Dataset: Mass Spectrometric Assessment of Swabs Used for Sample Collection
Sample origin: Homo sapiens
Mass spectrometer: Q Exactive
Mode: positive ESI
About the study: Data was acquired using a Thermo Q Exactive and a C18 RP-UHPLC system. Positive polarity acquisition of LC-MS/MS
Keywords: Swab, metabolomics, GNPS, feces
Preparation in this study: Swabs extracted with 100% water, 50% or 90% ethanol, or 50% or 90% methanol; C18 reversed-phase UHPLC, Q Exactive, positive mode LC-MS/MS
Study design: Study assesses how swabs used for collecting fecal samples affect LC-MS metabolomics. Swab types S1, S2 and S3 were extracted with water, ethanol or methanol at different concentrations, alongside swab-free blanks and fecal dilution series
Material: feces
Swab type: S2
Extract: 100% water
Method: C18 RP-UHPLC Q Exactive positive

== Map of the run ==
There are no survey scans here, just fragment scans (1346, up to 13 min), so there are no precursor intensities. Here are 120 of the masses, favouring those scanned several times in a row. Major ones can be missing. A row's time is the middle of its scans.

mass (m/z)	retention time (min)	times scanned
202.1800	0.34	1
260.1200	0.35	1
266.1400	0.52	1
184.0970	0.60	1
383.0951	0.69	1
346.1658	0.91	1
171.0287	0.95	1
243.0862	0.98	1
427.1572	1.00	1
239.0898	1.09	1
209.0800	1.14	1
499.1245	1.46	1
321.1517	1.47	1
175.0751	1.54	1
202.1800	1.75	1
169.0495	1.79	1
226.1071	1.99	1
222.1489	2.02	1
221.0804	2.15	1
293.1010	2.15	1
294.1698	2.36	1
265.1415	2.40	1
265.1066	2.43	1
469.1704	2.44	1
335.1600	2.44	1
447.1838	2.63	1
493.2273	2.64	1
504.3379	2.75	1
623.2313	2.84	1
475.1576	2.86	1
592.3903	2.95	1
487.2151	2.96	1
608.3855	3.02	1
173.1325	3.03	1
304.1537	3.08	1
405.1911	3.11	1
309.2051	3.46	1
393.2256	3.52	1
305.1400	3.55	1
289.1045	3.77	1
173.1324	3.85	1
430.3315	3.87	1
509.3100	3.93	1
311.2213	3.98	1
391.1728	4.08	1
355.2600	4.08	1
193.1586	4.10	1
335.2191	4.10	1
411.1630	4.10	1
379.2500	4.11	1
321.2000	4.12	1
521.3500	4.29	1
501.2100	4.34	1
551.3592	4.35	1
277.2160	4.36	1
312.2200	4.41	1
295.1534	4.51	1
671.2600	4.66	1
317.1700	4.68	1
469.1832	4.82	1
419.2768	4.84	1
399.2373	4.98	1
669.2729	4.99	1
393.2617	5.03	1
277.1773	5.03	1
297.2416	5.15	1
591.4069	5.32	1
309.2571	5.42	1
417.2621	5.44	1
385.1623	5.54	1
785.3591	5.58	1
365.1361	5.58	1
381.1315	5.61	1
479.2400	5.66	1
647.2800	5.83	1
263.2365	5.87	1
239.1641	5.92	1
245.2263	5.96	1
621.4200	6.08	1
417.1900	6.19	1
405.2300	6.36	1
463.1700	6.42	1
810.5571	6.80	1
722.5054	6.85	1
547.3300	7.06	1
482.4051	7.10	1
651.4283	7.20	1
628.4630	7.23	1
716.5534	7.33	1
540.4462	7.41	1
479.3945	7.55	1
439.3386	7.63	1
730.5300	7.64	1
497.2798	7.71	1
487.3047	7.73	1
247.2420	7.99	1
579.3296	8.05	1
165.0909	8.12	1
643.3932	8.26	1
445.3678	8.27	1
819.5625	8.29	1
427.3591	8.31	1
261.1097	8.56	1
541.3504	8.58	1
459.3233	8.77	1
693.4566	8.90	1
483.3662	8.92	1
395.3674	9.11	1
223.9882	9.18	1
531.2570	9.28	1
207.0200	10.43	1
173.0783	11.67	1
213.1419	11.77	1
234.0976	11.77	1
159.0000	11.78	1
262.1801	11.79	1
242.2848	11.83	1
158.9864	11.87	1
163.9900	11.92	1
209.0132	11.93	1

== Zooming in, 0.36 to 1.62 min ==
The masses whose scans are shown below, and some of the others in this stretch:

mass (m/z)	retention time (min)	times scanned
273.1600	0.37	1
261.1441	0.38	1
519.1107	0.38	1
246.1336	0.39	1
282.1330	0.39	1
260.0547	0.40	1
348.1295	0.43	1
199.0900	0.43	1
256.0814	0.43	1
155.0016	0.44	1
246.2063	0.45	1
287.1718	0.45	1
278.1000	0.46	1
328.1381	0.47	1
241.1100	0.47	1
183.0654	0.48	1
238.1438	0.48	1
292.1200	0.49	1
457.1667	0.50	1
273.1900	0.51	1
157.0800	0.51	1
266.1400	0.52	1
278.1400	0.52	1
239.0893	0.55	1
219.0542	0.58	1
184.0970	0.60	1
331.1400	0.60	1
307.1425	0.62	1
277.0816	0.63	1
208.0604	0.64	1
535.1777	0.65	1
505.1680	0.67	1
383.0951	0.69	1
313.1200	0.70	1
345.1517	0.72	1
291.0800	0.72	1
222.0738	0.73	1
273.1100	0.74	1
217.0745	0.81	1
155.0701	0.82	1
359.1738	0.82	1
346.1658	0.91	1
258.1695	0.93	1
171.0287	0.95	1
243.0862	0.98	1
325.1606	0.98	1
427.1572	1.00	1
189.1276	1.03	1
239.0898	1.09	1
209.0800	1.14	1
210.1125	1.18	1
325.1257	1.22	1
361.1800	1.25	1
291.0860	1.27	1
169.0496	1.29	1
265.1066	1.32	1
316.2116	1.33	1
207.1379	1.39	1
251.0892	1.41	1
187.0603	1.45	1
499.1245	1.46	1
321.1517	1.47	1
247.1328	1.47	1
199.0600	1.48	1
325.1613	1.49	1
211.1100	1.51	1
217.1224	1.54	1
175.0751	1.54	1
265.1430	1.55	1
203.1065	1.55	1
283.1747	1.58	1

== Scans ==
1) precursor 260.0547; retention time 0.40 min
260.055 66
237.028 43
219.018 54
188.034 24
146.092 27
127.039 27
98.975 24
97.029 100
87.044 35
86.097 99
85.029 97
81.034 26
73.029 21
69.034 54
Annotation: Fragments with one fitting formula: 127.039 C6H7O3+, 97.029 C5H5O2+, 87.044 C4H7O2+, 85.029 C4H5O2+, 81.034 C5H5O+, 73.029 C3H5O2+, 69.034 C4H5O+. No formula scored well. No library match.

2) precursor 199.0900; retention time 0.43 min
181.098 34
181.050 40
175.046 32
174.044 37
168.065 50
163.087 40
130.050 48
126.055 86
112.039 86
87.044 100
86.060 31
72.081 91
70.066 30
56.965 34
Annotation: Fragments with one fitting formula: 86.060 C4H8NO+, 72.081 C4H10N+, 70.066 C4H8N+. Often a marker: 70.066 (proline immonium); isomers are possible. No formula scored well. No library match.

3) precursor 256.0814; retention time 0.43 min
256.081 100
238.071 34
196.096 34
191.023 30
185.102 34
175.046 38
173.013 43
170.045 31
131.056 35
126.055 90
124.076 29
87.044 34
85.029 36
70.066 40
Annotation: [M+H]+ of C11H13NO6; best candidate, uncertain: Diroximel, COC(=O)C=CC(=O)OCCN1C(=O)CCC1=O.

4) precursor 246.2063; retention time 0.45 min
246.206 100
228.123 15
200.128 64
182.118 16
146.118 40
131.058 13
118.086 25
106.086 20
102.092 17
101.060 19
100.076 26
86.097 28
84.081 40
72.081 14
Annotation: Ion formula probably C13H28NO3+. (p = 0.61).
Annotated peaks:
- 72.081: C4H10N+
- 84.081: C5H10N+
- 86.097: C5H12N+
- 100.076: C5H10NO+
- 101.060: C5H9O2+
- 102.092: C5H12NO+
- 106.086: C4H12NO2+
- 118.086: C5H12NO2+
- 146.118: C7H16NO2+
- 246.206: C13H28NO3+ precursor

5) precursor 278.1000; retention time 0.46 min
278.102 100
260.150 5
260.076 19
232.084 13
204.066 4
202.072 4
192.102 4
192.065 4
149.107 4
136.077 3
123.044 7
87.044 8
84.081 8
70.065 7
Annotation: Fragments with one fitting formula: 123.044 C7H7O2+, 87.044 C4H7O2+, 84.081 C5H10N+, 70.065 C4H8N+. Often a marker: 84.081 (lysine or pipecolate immonium), 70.065 (proline immonium); isomers are possible. No formula scored well. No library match.

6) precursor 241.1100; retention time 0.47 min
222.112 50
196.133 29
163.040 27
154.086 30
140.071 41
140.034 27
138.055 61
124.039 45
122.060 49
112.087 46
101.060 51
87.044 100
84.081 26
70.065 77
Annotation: Fragments with one fitting formula: 112.087 C5H10N3+, 84.081 C5H10N+, 70.065 C4H8N+. Often a marker: 84.081 (lysine or pipecolate immonium), 70.065 (proline immonium); isomers are possible. No formula scored well. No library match.

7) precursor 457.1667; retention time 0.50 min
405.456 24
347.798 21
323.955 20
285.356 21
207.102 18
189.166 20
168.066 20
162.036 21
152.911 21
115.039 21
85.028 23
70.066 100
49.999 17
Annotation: Fragments with one fitting formula: 168.066 C8H10NO3+, 115.039 C5H7O3+, 85.028 C4H5O2+, 70.066 C4H8N+. Often a marker: 70.066 (proline immonium); isomers are possible. No formula scored well. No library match.

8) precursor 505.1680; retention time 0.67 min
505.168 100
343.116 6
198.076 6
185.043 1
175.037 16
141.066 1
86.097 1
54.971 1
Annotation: Precursor loses C6H10O5 to 343.116. Fragments with one fitting formula: 141.066 C6H9N2O2+, 86.097 C5H12N+. No formula scored well. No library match.

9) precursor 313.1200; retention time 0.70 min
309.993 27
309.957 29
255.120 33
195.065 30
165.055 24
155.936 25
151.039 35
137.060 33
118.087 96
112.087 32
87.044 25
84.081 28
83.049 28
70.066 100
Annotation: Fragments with one fitting formula: 118.087 C5H12NO2+, 87.044 C4H7O2+, 84.081 C5H10N+, 83.049 C5H7O+, 70.066 C4H8N+. Often a marker: 84.081 (lysine or pipecolate immonium), 70.066 (proline immonium); isomers are possible. No formula scored well. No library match.

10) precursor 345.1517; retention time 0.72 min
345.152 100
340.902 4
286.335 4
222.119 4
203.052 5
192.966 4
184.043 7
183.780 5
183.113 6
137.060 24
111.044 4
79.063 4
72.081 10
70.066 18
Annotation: Fragments with one fitting formula: 111.044 C6H7O2+, 72.081 C4H10N+, 70.066 C4H8N+. Often a marker: 70.066 (proline immonium); isomers are possible. No formula scored well. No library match.

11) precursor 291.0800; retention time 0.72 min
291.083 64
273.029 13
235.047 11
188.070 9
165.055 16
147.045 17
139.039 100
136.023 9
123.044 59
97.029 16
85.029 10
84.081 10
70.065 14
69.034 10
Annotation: Formula candidates: C14H15N2O3S+ 0.79. Top candidate: [M+H]+ of C14H14N2O3S. If C14H15N2O3S+: fragments: 165.055 C9H9O3+, 147.045 C9H7O2+, 139.039 C7H7O3+, 123.044 C7H7O2+, 97.029 C5H5O2+, 85.029 C4H5O2+, 84.081 C5H10N+, 70.065 C4H8N+, 69.034 C4H5O+. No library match.

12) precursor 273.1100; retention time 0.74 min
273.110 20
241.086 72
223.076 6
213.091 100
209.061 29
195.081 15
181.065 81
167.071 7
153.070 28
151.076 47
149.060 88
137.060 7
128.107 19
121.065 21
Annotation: Fragments with one fitting formula: 121.065 C8H9O+. No formula scored well. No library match.

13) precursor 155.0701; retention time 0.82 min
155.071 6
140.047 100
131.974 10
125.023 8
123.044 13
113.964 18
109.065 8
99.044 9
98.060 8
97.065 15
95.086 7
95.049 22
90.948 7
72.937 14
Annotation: Ion C8H11O3+, likely [M+H]+ of C8H10O3; structure open. (p = 0.95).
Possible structures for C8H10O3 [M+H]+ (probability):
- Syringol, COc1cccc(OC)c1O, p=0.42
- 2,5-Dimethoxyphenol, COc1ccc(OC)c(O)c1, p=0.06
- 2,4-Dimethoxyphenol, COc1ccc(O)c(OC)c1, p=0.04
- something else, p=0.48
Annotated peaks:
- 95.049: C6H7O+
- 97.065: C6H9O+
- 99.044: C5H7O2+
- 109.065: C7H9O+
- 123.044: C7H7O2+
- 125.023: C6H5O3+
- 140.047: C7H8O3+•
- 155.071: C8H11O3+ precursor

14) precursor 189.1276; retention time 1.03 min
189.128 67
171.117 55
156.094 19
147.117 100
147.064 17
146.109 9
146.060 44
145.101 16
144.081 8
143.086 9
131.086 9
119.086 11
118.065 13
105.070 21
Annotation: Ion formula C13H17O+; adduct and structure open. (p = 1.00).
Annotated peaks:
- 105.070: C8H9+
- 119.086: C9H11+
- 131.086: C10H11+
- 143.086: C11H11+
- 145.101: C11H13+
- 147.117: C11H15+
- 156.094: C12H12+•
- 171.117: C13H15+
- 189.128: C13H17O+ precursor

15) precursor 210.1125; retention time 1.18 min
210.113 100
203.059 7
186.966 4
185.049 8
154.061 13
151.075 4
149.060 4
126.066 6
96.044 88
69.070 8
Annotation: Ion formula C11H16NO3+; adduct and structure open. (p = 0.99).
Possible structures for C11H15NO3 [M+H]+ (probability):
- 6-(4-oxo-1-pyridinyl)hexanoic acid, O=C(O)CCCCCn1ccc(=O)cc1, p=0.28
- 6-pyridin-3-yloxyhexanoic acid, O=C(O)CCCCCOc1cccnc1, p=0.04
- something else, p=0.68
Annotated peaks:
- 69.070: C5H9+
- 96.044: C5H6NO+
- 149.060: C9H9O2+
- 151.075: C9H11O2+
- 210.113: C11H16NO3+ precursor

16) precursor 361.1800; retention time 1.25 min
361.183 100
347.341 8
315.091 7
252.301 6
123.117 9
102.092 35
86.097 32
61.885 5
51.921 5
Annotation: Fragments with one fitting formula: 123.117 C9H15+, 102.092 C5H12NO+, 86.097 C5H12N+. Often a marker: 86.097 (leucine or isoleucine immonium); isomers are possible. No formula scored well. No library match.

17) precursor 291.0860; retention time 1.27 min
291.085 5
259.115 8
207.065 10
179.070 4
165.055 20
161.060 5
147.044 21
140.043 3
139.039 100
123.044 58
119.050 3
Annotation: Neutral formula C15H14O6 ([M+H]+); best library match epicatechin, SMILES Oc1cc(O)c2c(c1)OC(c1ccc(O)c(O)c1)C(O)C2. The isomer 3`,4,4`,5,7-Pentahydroxyflavan (Oc1cc(O)c2c(c1)OC(c1ccc(O)c(O)c1)CC2O) fits about as well.
Annotated peaks:
- 119.050: C8H7O+
- 123.044: C7H7O2+
- 139.039: C7H7O3+
- 147.044: C9H7O2+
- 161.060: C10H9O2+
- 165.055: C9H9O3+
- 179.070: C10H11O3+
- 207.065: C11H11O4+
- 291.085: C15H15O6+ precursor

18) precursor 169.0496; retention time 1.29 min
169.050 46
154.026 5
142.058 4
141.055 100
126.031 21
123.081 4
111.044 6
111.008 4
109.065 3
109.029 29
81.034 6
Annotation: Ion formula C8H9O4+; adduct and structure open. (p = 1.00).
Annotated peaks:
- 81.034: C5H5O+
- 109.029: C6H5O2+
- 111.044: C6H7O2+
- 126.031: C6H6O3+•
- 141.055: C7H9O3+
- 169.050: C8H9O4+ precursor

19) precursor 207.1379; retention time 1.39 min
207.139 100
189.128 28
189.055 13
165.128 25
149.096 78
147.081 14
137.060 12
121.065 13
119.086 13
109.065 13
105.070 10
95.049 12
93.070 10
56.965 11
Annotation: Ion formula C13H19O2+; adduct and structure open. (p = 1.00).
Annotated peaks:
- 93.070: C7H9+
- 95.049: C6H7O+
- 105.070: C8H9+
- 109.065: C7H9O+
- 119.086: C9H11+
- 121.065: C8H9O+
- 137.060: C8H9O2+
- 147.081: C10H11O+
- 149.096: C10H13O+
- 165.128: C11H17O+
- 189.128: C13H17O+
- 207.139: C13H19O2+ precursor

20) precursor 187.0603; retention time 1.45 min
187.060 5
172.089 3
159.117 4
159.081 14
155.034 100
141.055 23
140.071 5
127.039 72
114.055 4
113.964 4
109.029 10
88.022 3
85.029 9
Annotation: Ion C8H11O5+, likely [M+H]+ of C8H10O5; structure open. (p = 0.94).
Possible structures for C8H10O5 [M+H]+ (probability):
- 5,6-dimethoxybenzene-1,2,4-triol, COc1c(O)cc(O)c(O)c1OC, p=0.08
- 3,6-dimethoxybenzene-1,2,4-triol, COc1cc(O)c(OC)c(O)c1O (in silico), p=0.07
- 2,4-dimethoxybenzene-1,3,5-triol, COc1c(O)cc(O)c(OC)c1O, p=0.04
- 4R-Talactone B, COC(=O)CC1=C(O)C(=O)OC1C, p=0.04
- something else, p=0.77
Annotated peaks:
- 85.029: C4H5O2+
- 109.029: C6H5O2+
- 127.039: C6H7O3+
- 141.055: C7H9O3+
- 155.034: C7H7O4+
- 187.060: C8H11O5+ precursor

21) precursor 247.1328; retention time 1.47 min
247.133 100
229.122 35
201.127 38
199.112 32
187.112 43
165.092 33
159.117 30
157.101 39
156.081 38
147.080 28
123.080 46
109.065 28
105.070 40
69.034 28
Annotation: Level 3: related to the [M+H-2H2O]+ ion of Dihydroartemisinin, CC1CCC2C(C)C(O)OC3OC4(C)CCC1C32OO4, with -H2 (-2.0157 Da). Ion formula C15H19O3+. The scaffold is a hypothesis.
Annotated peaks:
- 69.034: C4H5O+
- 105.070: C8H9+
- 109.065: C7H9O+
- 123.080: C8H11O+
- 147.080: C10H11O+
- 157.101: C12H13+
- 159.117: C12H15+
- 187.112: C13H15O+
- 201.127: C14H17O+
- 229.122: C15H17O2+
- 247.133: C15H19O3+ precursor

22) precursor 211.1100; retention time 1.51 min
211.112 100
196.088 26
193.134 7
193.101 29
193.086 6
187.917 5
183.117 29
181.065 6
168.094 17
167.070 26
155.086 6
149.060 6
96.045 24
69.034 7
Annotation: Ion formula C15H15O+; adduct and structure open. (p = 0.91).
Annotated peaks:
- 69.034: C4H5O+
- 155.086: C12H11+
- 168.094: C13H12+•
- 181.065: C13H9O+
- 183.117: C14H15+
- 193.101: C15H13+
- 196.088: C14H12O+•
- 211.112: C15H15O+ precursor

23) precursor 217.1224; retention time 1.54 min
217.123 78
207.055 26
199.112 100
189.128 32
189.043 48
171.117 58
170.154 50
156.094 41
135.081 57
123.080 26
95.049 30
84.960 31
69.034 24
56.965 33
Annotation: Ion formula C14H17O2+; adduct and structure open. (p = 0.94).
Annotated peaks:
- 69.034: C4H5O+
- 95.049: C6H7O+
- 123.080: C8H11O+
- 135.081: C9H11O+
- 156.094: C12H12+•
- 171.117: C13H15+
- 189.128: C13H17O+
- 199.112: C14H15O+
- 217.123: C14H17O2+ precursor

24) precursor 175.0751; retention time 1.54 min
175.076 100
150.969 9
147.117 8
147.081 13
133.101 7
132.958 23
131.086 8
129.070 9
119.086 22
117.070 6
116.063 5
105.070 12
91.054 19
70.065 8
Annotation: Precursor loses CO to 147.081, CO2 to 131.086, CH2O2 to 129.070. Fragments with one fitting formula: 131.086 C10H11+, 129.070 C10H9+, 119.086 C9H11+, 117.070 C9H9+, 105.070 C8H9+, 91.054 C7H7+, 70.065 C4H8N+. Often a marker: 91.054 (benzyl or tropylium), 70.065 (proline immonium); isomers are possible. No formula scored well. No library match.

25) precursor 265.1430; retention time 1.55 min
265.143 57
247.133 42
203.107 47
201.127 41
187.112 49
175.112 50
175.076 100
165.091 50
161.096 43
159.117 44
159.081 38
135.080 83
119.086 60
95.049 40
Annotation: Formula only (level 4): ion C15H21O4+; adduct uncertain.
Annotated peaks:
- 95.049: C6H7O+
- 119.086: C9H11+
- 135.080: C9H11O+
- 159.081: C11H11O+
- 159.117: C12H15+
- 161.096: C11H13O+
- 165.091: C10H13O2+
- 175.076: C11H11O2+
- 175.112: C12H15O+
- 187.112: C13H15O+
- 201.127: C14H17O+
- 203.107: C13H15O2+
- 247.133: C15H19O3+
- 265.143: C15H21O4+ precursor

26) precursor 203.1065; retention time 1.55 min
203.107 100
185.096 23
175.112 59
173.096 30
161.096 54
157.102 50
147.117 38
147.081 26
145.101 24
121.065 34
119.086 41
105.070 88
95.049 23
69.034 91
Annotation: Ion formula C13H15O2+; adduct and structure open. (p = 1.00).
Annotated peaks:
- 69.034: C4H5O+
- 95.049: C6H7O+
- 105.070: C8H9+
- 119.086: C9H11+
- 121.065: C8H9O+
- 145.101: C11H13+
- 147.081: C10H11O+
- 147.117: C11H15+
- 157.102: C12H13+
- 161.096: C11H13O+
- 173.096: C12H13O+
- 175.112: C12H15O+
- 185.096: C13H13O+
- 203.107: C13H15O2+ precursor

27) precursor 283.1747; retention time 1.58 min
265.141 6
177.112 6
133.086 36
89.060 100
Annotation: C12H26O7, seen as [M+H]+. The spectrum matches Hexaethylene glycol, OCCOCCOCCOCCOCCOCCO (MSI level 2).
Annotated peaks:
- 89.060: C4H9O2+ (*CCOCCO)
- 133.086: C6H13O3+ (*CCOCCOCCO)
- 177.112: C8H17O4+ (*CCOCCOCCOCCO)

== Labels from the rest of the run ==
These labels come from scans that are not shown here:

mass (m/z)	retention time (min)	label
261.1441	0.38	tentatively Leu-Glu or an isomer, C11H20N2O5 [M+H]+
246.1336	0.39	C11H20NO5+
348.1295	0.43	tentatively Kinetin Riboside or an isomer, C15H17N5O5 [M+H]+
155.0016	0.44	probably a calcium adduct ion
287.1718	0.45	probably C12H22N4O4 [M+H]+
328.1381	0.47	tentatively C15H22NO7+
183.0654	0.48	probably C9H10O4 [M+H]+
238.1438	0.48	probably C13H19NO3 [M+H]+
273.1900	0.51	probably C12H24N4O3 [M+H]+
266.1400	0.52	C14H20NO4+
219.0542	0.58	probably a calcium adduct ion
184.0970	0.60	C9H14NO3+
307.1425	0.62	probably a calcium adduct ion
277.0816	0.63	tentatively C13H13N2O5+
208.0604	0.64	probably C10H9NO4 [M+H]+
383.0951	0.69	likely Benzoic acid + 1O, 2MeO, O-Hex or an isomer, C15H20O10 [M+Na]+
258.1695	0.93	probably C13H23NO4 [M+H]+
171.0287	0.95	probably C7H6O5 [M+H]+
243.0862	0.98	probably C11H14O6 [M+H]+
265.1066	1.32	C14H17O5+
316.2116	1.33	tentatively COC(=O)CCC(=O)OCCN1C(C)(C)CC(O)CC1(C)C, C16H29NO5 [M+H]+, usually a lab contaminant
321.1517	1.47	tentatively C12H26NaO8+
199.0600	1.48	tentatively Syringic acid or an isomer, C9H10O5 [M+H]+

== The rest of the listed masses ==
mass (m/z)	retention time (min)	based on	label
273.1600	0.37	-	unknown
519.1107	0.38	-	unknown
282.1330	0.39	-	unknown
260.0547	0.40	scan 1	unknown
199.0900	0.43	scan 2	unknown
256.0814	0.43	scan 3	tentatively Diroximel, C11H13NO6 [M+H]+
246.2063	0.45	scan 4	tentatively C13H28NO3+
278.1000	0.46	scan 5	unknown
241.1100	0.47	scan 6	unknown
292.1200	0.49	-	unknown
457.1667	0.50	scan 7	unknown
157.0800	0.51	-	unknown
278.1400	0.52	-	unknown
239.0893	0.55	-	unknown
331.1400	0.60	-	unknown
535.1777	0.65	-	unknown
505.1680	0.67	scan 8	unknown
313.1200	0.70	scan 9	unknown
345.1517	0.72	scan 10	unknown
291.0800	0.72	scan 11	unknown
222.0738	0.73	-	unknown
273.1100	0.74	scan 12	unknown
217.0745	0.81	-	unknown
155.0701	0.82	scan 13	probably C8H10O3 [M+H]+
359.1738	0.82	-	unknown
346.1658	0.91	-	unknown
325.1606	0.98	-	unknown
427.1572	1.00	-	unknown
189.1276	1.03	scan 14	C13H17O+
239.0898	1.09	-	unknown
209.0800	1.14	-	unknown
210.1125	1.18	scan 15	C11H16NO3+
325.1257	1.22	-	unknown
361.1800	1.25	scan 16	unknown
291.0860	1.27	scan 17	putatively epicatechin or an isomer, C15H14O6 [M+H]+
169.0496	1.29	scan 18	C8H9O4+
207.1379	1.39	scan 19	C13H19O2+
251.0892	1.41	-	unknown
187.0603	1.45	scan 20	probably C8H10O5 [M+H]+
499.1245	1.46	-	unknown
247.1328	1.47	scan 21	C15H19O3+
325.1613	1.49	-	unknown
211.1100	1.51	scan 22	C15H15O+
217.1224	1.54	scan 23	C14H17O2+
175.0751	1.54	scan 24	unknown
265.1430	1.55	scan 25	C15H21O4+
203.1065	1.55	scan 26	C13H15O2+
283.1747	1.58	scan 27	putatively Hexaethylene glycol, C12H26O7 [M+H]+, usually a lab contaminant